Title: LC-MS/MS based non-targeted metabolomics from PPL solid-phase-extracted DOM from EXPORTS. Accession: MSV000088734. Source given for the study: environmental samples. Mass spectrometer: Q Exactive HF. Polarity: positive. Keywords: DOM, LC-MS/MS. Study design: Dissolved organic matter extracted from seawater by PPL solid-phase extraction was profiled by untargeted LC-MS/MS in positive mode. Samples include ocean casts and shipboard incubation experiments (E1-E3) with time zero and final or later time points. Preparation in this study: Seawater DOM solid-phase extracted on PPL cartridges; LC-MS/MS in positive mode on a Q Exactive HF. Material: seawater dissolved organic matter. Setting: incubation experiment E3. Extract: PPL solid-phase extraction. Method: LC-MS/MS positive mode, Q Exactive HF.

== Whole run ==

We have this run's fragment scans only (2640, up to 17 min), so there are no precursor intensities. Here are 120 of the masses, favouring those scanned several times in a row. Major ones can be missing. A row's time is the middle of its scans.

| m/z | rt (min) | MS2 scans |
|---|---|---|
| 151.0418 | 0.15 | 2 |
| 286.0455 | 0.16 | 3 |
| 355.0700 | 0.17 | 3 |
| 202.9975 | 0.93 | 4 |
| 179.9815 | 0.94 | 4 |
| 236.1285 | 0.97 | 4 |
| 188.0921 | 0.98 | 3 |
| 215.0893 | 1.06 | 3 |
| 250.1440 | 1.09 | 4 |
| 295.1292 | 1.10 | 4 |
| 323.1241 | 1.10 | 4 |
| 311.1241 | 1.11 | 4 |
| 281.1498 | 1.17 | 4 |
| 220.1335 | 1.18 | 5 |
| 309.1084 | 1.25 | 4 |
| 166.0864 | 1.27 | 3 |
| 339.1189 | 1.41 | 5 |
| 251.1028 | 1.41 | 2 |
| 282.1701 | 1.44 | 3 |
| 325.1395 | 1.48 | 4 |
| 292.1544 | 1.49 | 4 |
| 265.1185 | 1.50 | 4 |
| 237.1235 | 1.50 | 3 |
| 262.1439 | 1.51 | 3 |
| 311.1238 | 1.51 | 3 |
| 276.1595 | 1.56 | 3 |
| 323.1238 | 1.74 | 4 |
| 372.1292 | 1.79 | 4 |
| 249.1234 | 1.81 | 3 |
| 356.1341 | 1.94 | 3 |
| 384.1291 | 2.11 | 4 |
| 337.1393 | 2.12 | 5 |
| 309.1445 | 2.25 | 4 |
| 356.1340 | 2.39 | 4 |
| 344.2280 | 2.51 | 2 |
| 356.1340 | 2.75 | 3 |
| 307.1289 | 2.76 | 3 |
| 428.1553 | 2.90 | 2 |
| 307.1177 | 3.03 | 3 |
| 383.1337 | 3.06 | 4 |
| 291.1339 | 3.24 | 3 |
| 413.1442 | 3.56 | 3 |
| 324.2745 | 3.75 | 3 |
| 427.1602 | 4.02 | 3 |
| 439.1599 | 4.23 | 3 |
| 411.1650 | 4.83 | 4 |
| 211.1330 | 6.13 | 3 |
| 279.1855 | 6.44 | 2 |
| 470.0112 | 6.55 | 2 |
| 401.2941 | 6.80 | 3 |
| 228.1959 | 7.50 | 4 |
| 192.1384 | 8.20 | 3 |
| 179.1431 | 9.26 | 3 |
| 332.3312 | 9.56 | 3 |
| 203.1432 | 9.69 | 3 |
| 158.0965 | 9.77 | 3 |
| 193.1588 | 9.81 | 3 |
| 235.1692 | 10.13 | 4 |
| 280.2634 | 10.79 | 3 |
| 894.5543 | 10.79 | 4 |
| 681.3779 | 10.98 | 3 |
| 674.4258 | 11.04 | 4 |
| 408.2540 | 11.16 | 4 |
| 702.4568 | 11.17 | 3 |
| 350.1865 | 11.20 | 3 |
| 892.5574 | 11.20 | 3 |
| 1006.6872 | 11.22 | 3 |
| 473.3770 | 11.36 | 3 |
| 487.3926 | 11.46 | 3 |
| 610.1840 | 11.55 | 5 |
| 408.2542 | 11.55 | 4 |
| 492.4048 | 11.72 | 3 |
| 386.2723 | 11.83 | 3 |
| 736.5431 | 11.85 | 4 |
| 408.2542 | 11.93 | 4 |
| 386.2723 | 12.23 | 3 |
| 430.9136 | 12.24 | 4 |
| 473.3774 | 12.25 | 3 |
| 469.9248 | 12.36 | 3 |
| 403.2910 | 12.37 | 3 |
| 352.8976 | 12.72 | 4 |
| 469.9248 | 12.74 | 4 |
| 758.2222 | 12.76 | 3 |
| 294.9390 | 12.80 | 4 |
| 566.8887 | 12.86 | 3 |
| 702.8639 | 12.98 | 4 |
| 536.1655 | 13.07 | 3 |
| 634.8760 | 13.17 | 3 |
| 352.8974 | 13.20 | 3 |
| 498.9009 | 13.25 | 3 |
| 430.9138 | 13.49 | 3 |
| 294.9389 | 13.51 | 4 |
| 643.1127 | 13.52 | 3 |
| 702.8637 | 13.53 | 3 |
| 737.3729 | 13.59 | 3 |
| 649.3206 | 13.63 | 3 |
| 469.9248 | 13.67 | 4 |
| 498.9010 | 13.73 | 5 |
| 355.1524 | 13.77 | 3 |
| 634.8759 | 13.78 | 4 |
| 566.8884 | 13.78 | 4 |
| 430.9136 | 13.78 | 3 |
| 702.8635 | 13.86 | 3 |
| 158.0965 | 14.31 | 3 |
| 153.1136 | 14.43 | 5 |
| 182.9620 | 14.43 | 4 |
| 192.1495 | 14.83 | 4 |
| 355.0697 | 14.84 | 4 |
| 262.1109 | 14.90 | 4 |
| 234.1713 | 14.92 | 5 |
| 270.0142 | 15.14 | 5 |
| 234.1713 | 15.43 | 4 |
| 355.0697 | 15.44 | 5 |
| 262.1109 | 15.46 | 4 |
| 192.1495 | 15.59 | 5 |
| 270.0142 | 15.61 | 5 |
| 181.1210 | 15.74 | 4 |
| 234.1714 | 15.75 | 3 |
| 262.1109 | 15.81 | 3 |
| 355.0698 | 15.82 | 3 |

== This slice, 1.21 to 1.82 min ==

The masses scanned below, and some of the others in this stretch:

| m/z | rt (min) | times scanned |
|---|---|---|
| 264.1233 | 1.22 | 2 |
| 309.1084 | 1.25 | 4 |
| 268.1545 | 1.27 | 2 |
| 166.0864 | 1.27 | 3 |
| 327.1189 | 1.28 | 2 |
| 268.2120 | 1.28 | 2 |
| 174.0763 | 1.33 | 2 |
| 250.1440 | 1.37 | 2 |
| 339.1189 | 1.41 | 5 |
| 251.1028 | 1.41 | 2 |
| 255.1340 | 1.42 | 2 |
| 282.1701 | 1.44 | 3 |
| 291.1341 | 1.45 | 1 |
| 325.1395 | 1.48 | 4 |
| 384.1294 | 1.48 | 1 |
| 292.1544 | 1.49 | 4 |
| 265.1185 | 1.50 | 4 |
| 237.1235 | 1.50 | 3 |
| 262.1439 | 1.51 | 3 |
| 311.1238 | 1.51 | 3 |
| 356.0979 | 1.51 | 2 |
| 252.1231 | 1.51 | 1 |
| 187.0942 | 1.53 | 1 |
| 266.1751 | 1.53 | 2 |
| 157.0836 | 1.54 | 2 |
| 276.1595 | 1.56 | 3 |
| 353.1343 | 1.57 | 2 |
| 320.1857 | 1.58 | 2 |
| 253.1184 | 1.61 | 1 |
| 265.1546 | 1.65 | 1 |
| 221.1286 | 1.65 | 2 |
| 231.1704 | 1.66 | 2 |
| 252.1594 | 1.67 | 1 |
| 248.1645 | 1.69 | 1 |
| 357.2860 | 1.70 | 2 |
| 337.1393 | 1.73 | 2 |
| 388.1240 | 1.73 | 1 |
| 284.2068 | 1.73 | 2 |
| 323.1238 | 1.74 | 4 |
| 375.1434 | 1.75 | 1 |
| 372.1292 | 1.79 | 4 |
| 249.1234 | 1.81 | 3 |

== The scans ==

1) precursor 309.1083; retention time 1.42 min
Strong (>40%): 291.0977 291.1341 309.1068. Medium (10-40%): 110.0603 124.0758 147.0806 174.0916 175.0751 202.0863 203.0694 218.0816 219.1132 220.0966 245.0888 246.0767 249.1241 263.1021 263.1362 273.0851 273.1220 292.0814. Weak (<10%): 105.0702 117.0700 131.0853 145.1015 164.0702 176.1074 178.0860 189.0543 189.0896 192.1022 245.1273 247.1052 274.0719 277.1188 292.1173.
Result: C14H17N2O6+; most likely C14H16N2O6 as [M+H]+. No structure assigned. (p = 0.83).
Structure candidates for C14H16N2O6 [M+H]+, most likely first:
  Indicaxanthin, O=C([O-])C1=CC(=CC=[N+]2CCCC2C(=O)O)CC(C(=O)O)N1 10%
  not listed 90%
Peak assignments:
  105.0702 = C8H9+
  110.0603 = C6H8NO+
  117.0700 = C9H9+
  124.0758 = C7H10NO+
  131.0853 = C10H11+
  145.1015 = C11H13+
  147.0806 = C10H11O+
  164.0702 = C9H10NO2+
  174.0916 = C11H12NO+
  175.0751 = C11H11O2+
  176.1074 = C11H14NO+
  178.0860 = C10H12NO2+
  189.0543 = C11H9O3+
  192.1022 = C11H14NO2+
  202.0863 = C12H12NO2+
  218.0816 = C12H12NO3+
  219.1132 = C12H15N2O2+
  220.0966 = C12H14NO3+
  246.0767 = C13H12NO4+
  274.0719 = C14H12NO5+
  291.0977 = C14H15N2O5+
  292.0814 = C14H14NO6+
  309.1068 = C14H17N2O6+ precursor

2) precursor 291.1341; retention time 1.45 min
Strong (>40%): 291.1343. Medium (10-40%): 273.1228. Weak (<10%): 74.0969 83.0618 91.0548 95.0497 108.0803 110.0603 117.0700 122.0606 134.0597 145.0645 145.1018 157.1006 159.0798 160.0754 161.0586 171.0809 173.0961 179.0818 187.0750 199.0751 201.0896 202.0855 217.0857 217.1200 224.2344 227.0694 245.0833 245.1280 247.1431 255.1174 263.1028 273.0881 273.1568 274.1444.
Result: Ion formula C15H19N2O4+; adduct and structure open.

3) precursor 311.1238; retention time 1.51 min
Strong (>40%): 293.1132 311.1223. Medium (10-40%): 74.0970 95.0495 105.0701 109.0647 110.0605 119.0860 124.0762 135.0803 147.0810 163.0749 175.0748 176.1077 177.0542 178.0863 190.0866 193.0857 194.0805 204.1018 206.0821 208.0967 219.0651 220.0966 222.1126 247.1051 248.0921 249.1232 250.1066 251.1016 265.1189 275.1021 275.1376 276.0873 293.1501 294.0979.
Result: Losses from the precursor: NH3 to 294.0979, H2O to 293.1132, 2 H2O to 275.1021, CH2O2 to 265.1189. Fragments with one fitting formula: 135.0803 C9H11O+, 124.0762 C7H10NO+, 119.0860 C9H11+, 110.0605 C6H8NO+, 109.0647 C7H9O+, 105.0701 C8H9+, 95.0495 C6H7O+, 74.0970 C4H12N+.

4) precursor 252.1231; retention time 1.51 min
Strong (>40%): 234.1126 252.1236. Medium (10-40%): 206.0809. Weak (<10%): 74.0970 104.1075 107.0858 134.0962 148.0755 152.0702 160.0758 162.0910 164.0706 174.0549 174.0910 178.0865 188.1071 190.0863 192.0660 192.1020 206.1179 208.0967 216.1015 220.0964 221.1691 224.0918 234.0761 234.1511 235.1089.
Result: C13H18NO4+; most likely C13H17NO4 as [M+H]+. No structure assigned. (p = 0.89).
Peak assignments:
  74.0970 = C4H12N+
  134.0962 = C9H12N+
  152.0702 = C8H10NO2+
  160.0758 = C10H10NO+
  162.0910 = C10H12NO+
  174.0910 = C11H12NO+
  178.0865 = C10H12NO2+
  188.1071 = C12H14NO+
  192.1020 = C11H14NO2+
  206.0809 = C11H12NO3+
  206.1179 = C12H16NO2+
  216.1015 = C13H14NO2+
  220.0964 = C12H14NO3+
  234.1126 = C13H16NO3+
  252.1236 = C13H18NO4+ precursor

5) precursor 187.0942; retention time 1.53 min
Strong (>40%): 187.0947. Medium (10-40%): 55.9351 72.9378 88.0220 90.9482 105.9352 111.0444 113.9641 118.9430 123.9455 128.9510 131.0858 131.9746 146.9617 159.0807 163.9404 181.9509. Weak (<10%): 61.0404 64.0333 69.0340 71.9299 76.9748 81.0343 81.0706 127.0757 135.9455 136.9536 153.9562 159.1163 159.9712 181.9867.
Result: Fragments with one fitting formula: 111.0444 C6H7O2+.

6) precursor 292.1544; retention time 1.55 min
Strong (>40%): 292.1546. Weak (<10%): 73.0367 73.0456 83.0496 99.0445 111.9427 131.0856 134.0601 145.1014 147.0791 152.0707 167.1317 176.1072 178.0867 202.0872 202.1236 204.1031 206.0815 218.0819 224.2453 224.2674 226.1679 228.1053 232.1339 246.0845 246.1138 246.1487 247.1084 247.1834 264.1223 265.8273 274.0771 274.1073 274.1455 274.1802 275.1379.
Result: C16H22NO4+; most likely C16H21NO4 as [M+H]+. No structure assigned.

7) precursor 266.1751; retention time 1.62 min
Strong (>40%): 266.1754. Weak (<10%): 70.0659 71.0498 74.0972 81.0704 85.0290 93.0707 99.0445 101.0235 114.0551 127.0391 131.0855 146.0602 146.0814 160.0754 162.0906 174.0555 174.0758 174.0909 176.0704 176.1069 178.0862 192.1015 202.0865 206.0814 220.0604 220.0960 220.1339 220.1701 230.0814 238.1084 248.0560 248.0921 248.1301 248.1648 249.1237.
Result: C15H24NO3+; most likely C15H23NO3 as [M+H]+. No structure assigned. (p = 0.89).
Structure candidates for C15H23NO3 [M+H]+, most likely first:
  Etilefrine pivalate, CCNCC(O)c1cccc(OC(=O)C(C)(C)C)c1 10%
  not listed 90%
Peak assignments:
  70.0659 = C4H8N+
  71.0498 = C4H7O+
  74.0972 = C4H12N+
  81.0704 = C6H9+
  85.0290 = C4H5O2+
  93.0707 = C7H9+
  99.0445 = C5H7O2+
  101.0235 = C4H5O3+
  114.0551 = C5H8NO2+
  127.0391 = C6H7O3+
  131.0855 = C10H11+
  146.0602 = C9H8NO+
  146.0814 = C6H12NO3+
  176.1069 = C11H14NO+
  178.0862 = C10H12NO2+
  192.1015 = C11H14NO2+
  220.1339 = C13H18NO2+
  220.1701 = C14H22NO+
  248.1648 = C15H22NO2+
  266.1754 = C15H24NO3+ precursor

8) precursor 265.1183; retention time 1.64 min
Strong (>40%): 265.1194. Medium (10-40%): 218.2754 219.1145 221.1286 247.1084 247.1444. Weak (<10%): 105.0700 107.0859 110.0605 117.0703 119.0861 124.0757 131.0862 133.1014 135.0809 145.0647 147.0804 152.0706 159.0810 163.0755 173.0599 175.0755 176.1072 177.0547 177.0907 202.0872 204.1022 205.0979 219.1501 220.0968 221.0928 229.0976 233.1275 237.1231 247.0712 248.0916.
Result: Ion formula C13H17N2O4+; adduct and structure open. (p = 0.99).
Peak assignments:
  105.0700 = C8H9+
  107.0859 = C8H11+
  110.0605 = C6H8NO+
  117.0703 = C9H9+
  119.0861 = C9H11+
  124.0757 = C7H10NO+
  131.0862 = C10H11+
  133.1014 = C10H13+
  135.0809 = C9H11O+
  145.0647 = C10H9O+
  147.0804 = C10H11O+
  152.0706 = C8H10NO2+
  159.0810 = C11H11O+
  163.0755 = C10H11O2+
  173.0599 = C11H9O2+
  175.0755 = C11H11O2+
  176.1072 = C11H14NO+
  177.0547 = C10H9O3+
  177.0907 = C11H13O2+
  202.0872 = C12H12NO2+
  204.1022 = C12H14NO2+
  205.0979 = C11H13N2O2+
  220.0968 = C12H14NO3+
  221.0928 = C11H13N2O3+
  221.1286 = C12H17N2O2+
  229.0976 = C13H13N2O2+
  237.1231 = C12H17N2O3+
  247.1084 = C13H15N2O3+
  248.0916 = C13H14NO4+
  265.1194 = C13H17N2O4+ precursor

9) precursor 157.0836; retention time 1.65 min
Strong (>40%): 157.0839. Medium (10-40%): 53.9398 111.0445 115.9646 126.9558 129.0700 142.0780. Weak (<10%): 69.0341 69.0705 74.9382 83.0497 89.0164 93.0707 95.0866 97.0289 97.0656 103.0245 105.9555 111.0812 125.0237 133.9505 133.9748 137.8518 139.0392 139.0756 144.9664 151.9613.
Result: Fragments with one fitting formula: 111.0445 C6H7O2+, 97.0289 C5H5O2+, 83.0497 C5H7O+.

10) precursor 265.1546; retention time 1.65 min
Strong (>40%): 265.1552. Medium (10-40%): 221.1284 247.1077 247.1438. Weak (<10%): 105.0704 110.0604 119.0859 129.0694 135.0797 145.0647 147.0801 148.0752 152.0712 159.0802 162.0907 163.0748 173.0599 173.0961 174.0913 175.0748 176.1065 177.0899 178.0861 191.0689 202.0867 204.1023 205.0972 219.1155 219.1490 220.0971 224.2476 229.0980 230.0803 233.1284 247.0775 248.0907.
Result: Ion formula C14H21N2O3+; adduct and structure open. (p = 0.99).
Peak assignments:
  105.0704 = C8H9+
  110.0604 = C6H8NO+
  119.0859 = C9H11+
  129.0694 = C10H9+
  145.0647 = C10H9O+
  147.0801 = C10H11O+
  148.0752 = C9H10NO+
  152.0712 = C8H10NO2+
  159.0802 = C11H11O+
  163.0748 = C10H11O2+
  173.0599 = C11H9O2+
  173.0961 = C12H13O+
  174.0913 = C11H12NO+
  175.0748 = C11H11O2+
  176.1065 = C11H14NO+
  178.0861 = C10H12NO2+
  202.0867 = C12H12NO2+
  204.1023 = C12H14NO2+
  205.0972 = C11H13N2O2+
  219.1490 = C13H19N2O+
  220.0971 = C12H14NO3+
  221.1284 = C12H17N2O2+
  233.1284 = C13H17N2O2+
  247.1438 = C14H19N2O2+
  265.1552 = C14H21N2O3+ precursor

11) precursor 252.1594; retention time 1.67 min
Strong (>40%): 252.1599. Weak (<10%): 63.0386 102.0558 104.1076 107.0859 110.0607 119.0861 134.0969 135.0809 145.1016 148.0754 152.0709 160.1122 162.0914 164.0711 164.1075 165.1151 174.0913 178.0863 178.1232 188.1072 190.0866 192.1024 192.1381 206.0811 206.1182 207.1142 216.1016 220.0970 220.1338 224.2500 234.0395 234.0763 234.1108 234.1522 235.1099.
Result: Ion formula C14H22NO3+; adduct and structure open. (p = 0.99).
Peak assignments:
  102.0558 = C4H8NO2+
  104.1076 = C5H14NO+
  107.0859 = C8H11+
  110.0607 = C6H8NO+
  119.0861 = C9H11+
  134.0969 = C9H12N+
  135.0809 = C9H11O+
  145.1016 = C11H13+
  148.0754 = C9H10NO+
  152.0709 = C8H10NO2+
  160.1122 = C11H14N+
  162.0914 = C10H12NO+
  164.0711 = C9H10NO2+
  164.1075 = C10H14NO+
  165.1151 = C10H15NO+•
  174.0913 = C11H12NO+
  178.0863 = C10H12NO2+
  178.1232 = C11H16NO+
  188.1072 = C12H14NO+
  190.0866 = C11H12NO2+
  192.1024 = C11H14NO2+
  192.1381 = C12H18NO+
  206.1182 = C12H16NO2+
  220.1338 = C13H18NO2+
  252.1599 = C14H22NO3+ precursor

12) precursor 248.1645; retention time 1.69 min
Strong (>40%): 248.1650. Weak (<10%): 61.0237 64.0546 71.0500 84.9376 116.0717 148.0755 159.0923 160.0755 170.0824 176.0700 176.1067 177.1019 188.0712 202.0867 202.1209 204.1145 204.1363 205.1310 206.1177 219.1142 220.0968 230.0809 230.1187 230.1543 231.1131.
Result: Ion formula C15H22NO2+; adduct and structure open.

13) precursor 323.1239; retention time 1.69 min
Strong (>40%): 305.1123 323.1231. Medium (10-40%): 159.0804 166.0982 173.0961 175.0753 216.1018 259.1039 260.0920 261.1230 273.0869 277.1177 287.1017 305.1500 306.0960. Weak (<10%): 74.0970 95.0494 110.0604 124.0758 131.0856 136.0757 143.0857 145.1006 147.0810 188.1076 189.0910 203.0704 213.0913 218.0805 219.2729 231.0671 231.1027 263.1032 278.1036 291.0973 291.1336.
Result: Ion formula C15H19N2O6+; adduct and structure open. This scan alone may not settle the call. (p = 0.97).
Peak assignments:
  74.0970 = C4H12N+
  95.0494 = C6H7O+
  110.0604 = C6H8NO+
  124.0758 = C7H10NO+
  131.0856 = C10H11+
  136.0757 = C8H10NO+
  143.0857 = C11H11+
  145.1006 = C11H13+
  147.0810 = C10H11O+
  159.0804 = C11H11O+
  173.0961 = C12H13O+
  175.0753 = C11H11O2+
  188.1076 = C12H14NO+
  189.0910 = C12H13O2+
  203.0704 = C12H11O3+
  213.0913 = C14H13O2+
  216.1018 = C13H14NO2+
  231.1027 = C14H15O3+
  260.0920 = C14H14NO4+
  261.1230 = C14H17N2O3+
  263.1032 = C13H15N2O4+
  273.0869 = C14H13N2O4+
  278.1036 = C14H16NO5+
  291.0973 = C14H15N2O5+
  323.1231 = C15H19N2O6+ precursor

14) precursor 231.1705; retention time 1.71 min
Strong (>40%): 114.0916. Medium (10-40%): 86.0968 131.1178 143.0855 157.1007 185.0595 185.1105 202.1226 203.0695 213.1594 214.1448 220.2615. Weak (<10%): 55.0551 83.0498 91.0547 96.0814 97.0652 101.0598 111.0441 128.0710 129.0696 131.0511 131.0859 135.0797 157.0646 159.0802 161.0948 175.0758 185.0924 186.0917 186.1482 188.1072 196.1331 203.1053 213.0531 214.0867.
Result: Ion formula C11H23N2O3+; adduct and structure open. This scan alone may not settle the call. (p = 0.93).
Peak assignments:
  55.0551 = C4H7+
  83.0498 = C5H7O+
  86.0968 = C5H12N+
  91.0547 = C7H7+
  96.0814 = C6H10N+
  97.0652 = C6H9O+
  101.0598 = C5H9O2+
  111.0441 = C6H7O2+
  114.0916 = C6H12NO+
  128.0710 = C6H10NO2+
  131.0859 = C10H11+
  131.1178 = C6H15N2O+
  196.1331 = C11H18NO2+
  213.1594 = C11H21N2O2+
  214.1448 = C11H20NO3+

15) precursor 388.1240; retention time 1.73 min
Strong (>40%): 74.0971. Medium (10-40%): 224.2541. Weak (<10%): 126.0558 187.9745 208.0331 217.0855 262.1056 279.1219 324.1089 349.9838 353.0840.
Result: Tentative composition C16H22NO10+. Another ion of the same compound would help confirm this. (p = 0.54).
Peak assignments:
  74.0971 = C4H12N+
  126.0558 = C6H8NO2+
  217.0855 = C13H13O3+
  324.1089 = C15H18NO7+

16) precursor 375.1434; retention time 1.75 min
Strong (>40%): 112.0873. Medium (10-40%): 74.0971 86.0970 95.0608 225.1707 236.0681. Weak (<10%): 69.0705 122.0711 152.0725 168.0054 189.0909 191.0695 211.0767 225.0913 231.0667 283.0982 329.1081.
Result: Fragments with one fitting formula: 122.0711 C6H8N3+, 112.0873 C5H10N3+, 95.0608 C5H7N2+, 86.0970 C5H12N+. Possible markers: 86.0970 (leucine or isoleucine immonium).

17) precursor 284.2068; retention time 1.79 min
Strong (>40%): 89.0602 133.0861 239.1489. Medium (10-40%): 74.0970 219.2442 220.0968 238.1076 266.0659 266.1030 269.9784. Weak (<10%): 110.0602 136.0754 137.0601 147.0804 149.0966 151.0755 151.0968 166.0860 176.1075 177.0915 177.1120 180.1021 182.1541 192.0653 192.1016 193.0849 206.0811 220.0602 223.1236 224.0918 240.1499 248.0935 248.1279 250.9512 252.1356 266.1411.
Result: C12H30NO6+; most likely C12H26O6 as [M+NH4]+. No structure assigned. (p = 0.80).
Peak assignments:
  89.0602 = C4H9O2+
  133.0861 = C6H13O3+
  137.0601 = C8H9O2+
  147.0804 = C10H11O+
  149.0966 = C10H13O+
  151.0755 = C9H11O2+
  151.0968 = C6H15O4+
  182.1541 = C11H20NO+
  239.1489 = C10H23O6+

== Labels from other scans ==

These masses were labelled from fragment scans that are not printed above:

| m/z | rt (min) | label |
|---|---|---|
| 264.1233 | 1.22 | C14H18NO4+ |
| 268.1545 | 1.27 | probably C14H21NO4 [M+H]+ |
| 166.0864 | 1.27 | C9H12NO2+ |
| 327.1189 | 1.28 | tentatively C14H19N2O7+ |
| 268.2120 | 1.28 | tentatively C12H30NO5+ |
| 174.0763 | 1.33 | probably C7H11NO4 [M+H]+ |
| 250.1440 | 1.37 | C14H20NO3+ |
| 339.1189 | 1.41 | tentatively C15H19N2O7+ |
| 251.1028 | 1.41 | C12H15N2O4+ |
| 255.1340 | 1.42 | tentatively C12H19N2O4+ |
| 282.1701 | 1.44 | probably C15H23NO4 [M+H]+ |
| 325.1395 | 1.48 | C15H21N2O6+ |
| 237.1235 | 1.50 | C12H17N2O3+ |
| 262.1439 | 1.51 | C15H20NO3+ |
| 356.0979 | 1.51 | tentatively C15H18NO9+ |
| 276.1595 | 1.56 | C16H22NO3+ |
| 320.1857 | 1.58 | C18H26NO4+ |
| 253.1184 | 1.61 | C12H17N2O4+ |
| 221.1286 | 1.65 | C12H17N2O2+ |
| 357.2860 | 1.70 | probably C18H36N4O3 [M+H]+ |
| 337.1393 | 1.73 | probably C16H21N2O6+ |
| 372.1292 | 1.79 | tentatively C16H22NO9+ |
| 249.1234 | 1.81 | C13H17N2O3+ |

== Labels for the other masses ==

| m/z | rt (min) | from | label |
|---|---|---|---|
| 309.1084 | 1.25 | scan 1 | probably C14H16N2O6 [M+H]+ |
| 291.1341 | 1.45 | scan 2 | probably C15H19N2O4+ |
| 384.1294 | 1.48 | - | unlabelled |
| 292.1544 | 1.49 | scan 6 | probably C16H21NO4 [M+H]+ |
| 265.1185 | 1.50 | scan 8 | C13H17N2O4+ |
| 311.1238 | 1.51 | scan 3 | unlabelled |
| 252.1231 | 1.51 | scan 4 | probably C13H17NO4 [M+H]+ |
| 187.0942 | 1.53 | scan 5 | unlabelled |
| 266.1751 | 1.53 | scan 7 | probably C15H23NO3 [M+H]+ |
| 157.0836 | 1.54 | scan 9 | unlabelled |
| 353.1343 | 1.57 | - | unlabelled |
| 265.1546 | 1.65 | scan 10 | C14H21N2O3+ |
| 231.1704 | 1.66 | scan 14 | probably C11H23N2O3+ |
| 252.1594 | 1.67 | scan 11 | C14H22NO3+ |
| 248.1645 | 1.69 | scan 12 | probably C15H22NO2+ |
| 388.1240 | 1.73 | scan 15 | tentatively C16H22NO10+ |
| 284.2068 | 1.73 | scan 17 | probably C12H26O6 [M+NH4]+, in a PEG-type series, so probably a contaminant |
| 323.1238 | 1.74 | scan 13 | probably C15H19N2O6+ |
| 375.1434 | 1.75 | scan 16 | unlabelled |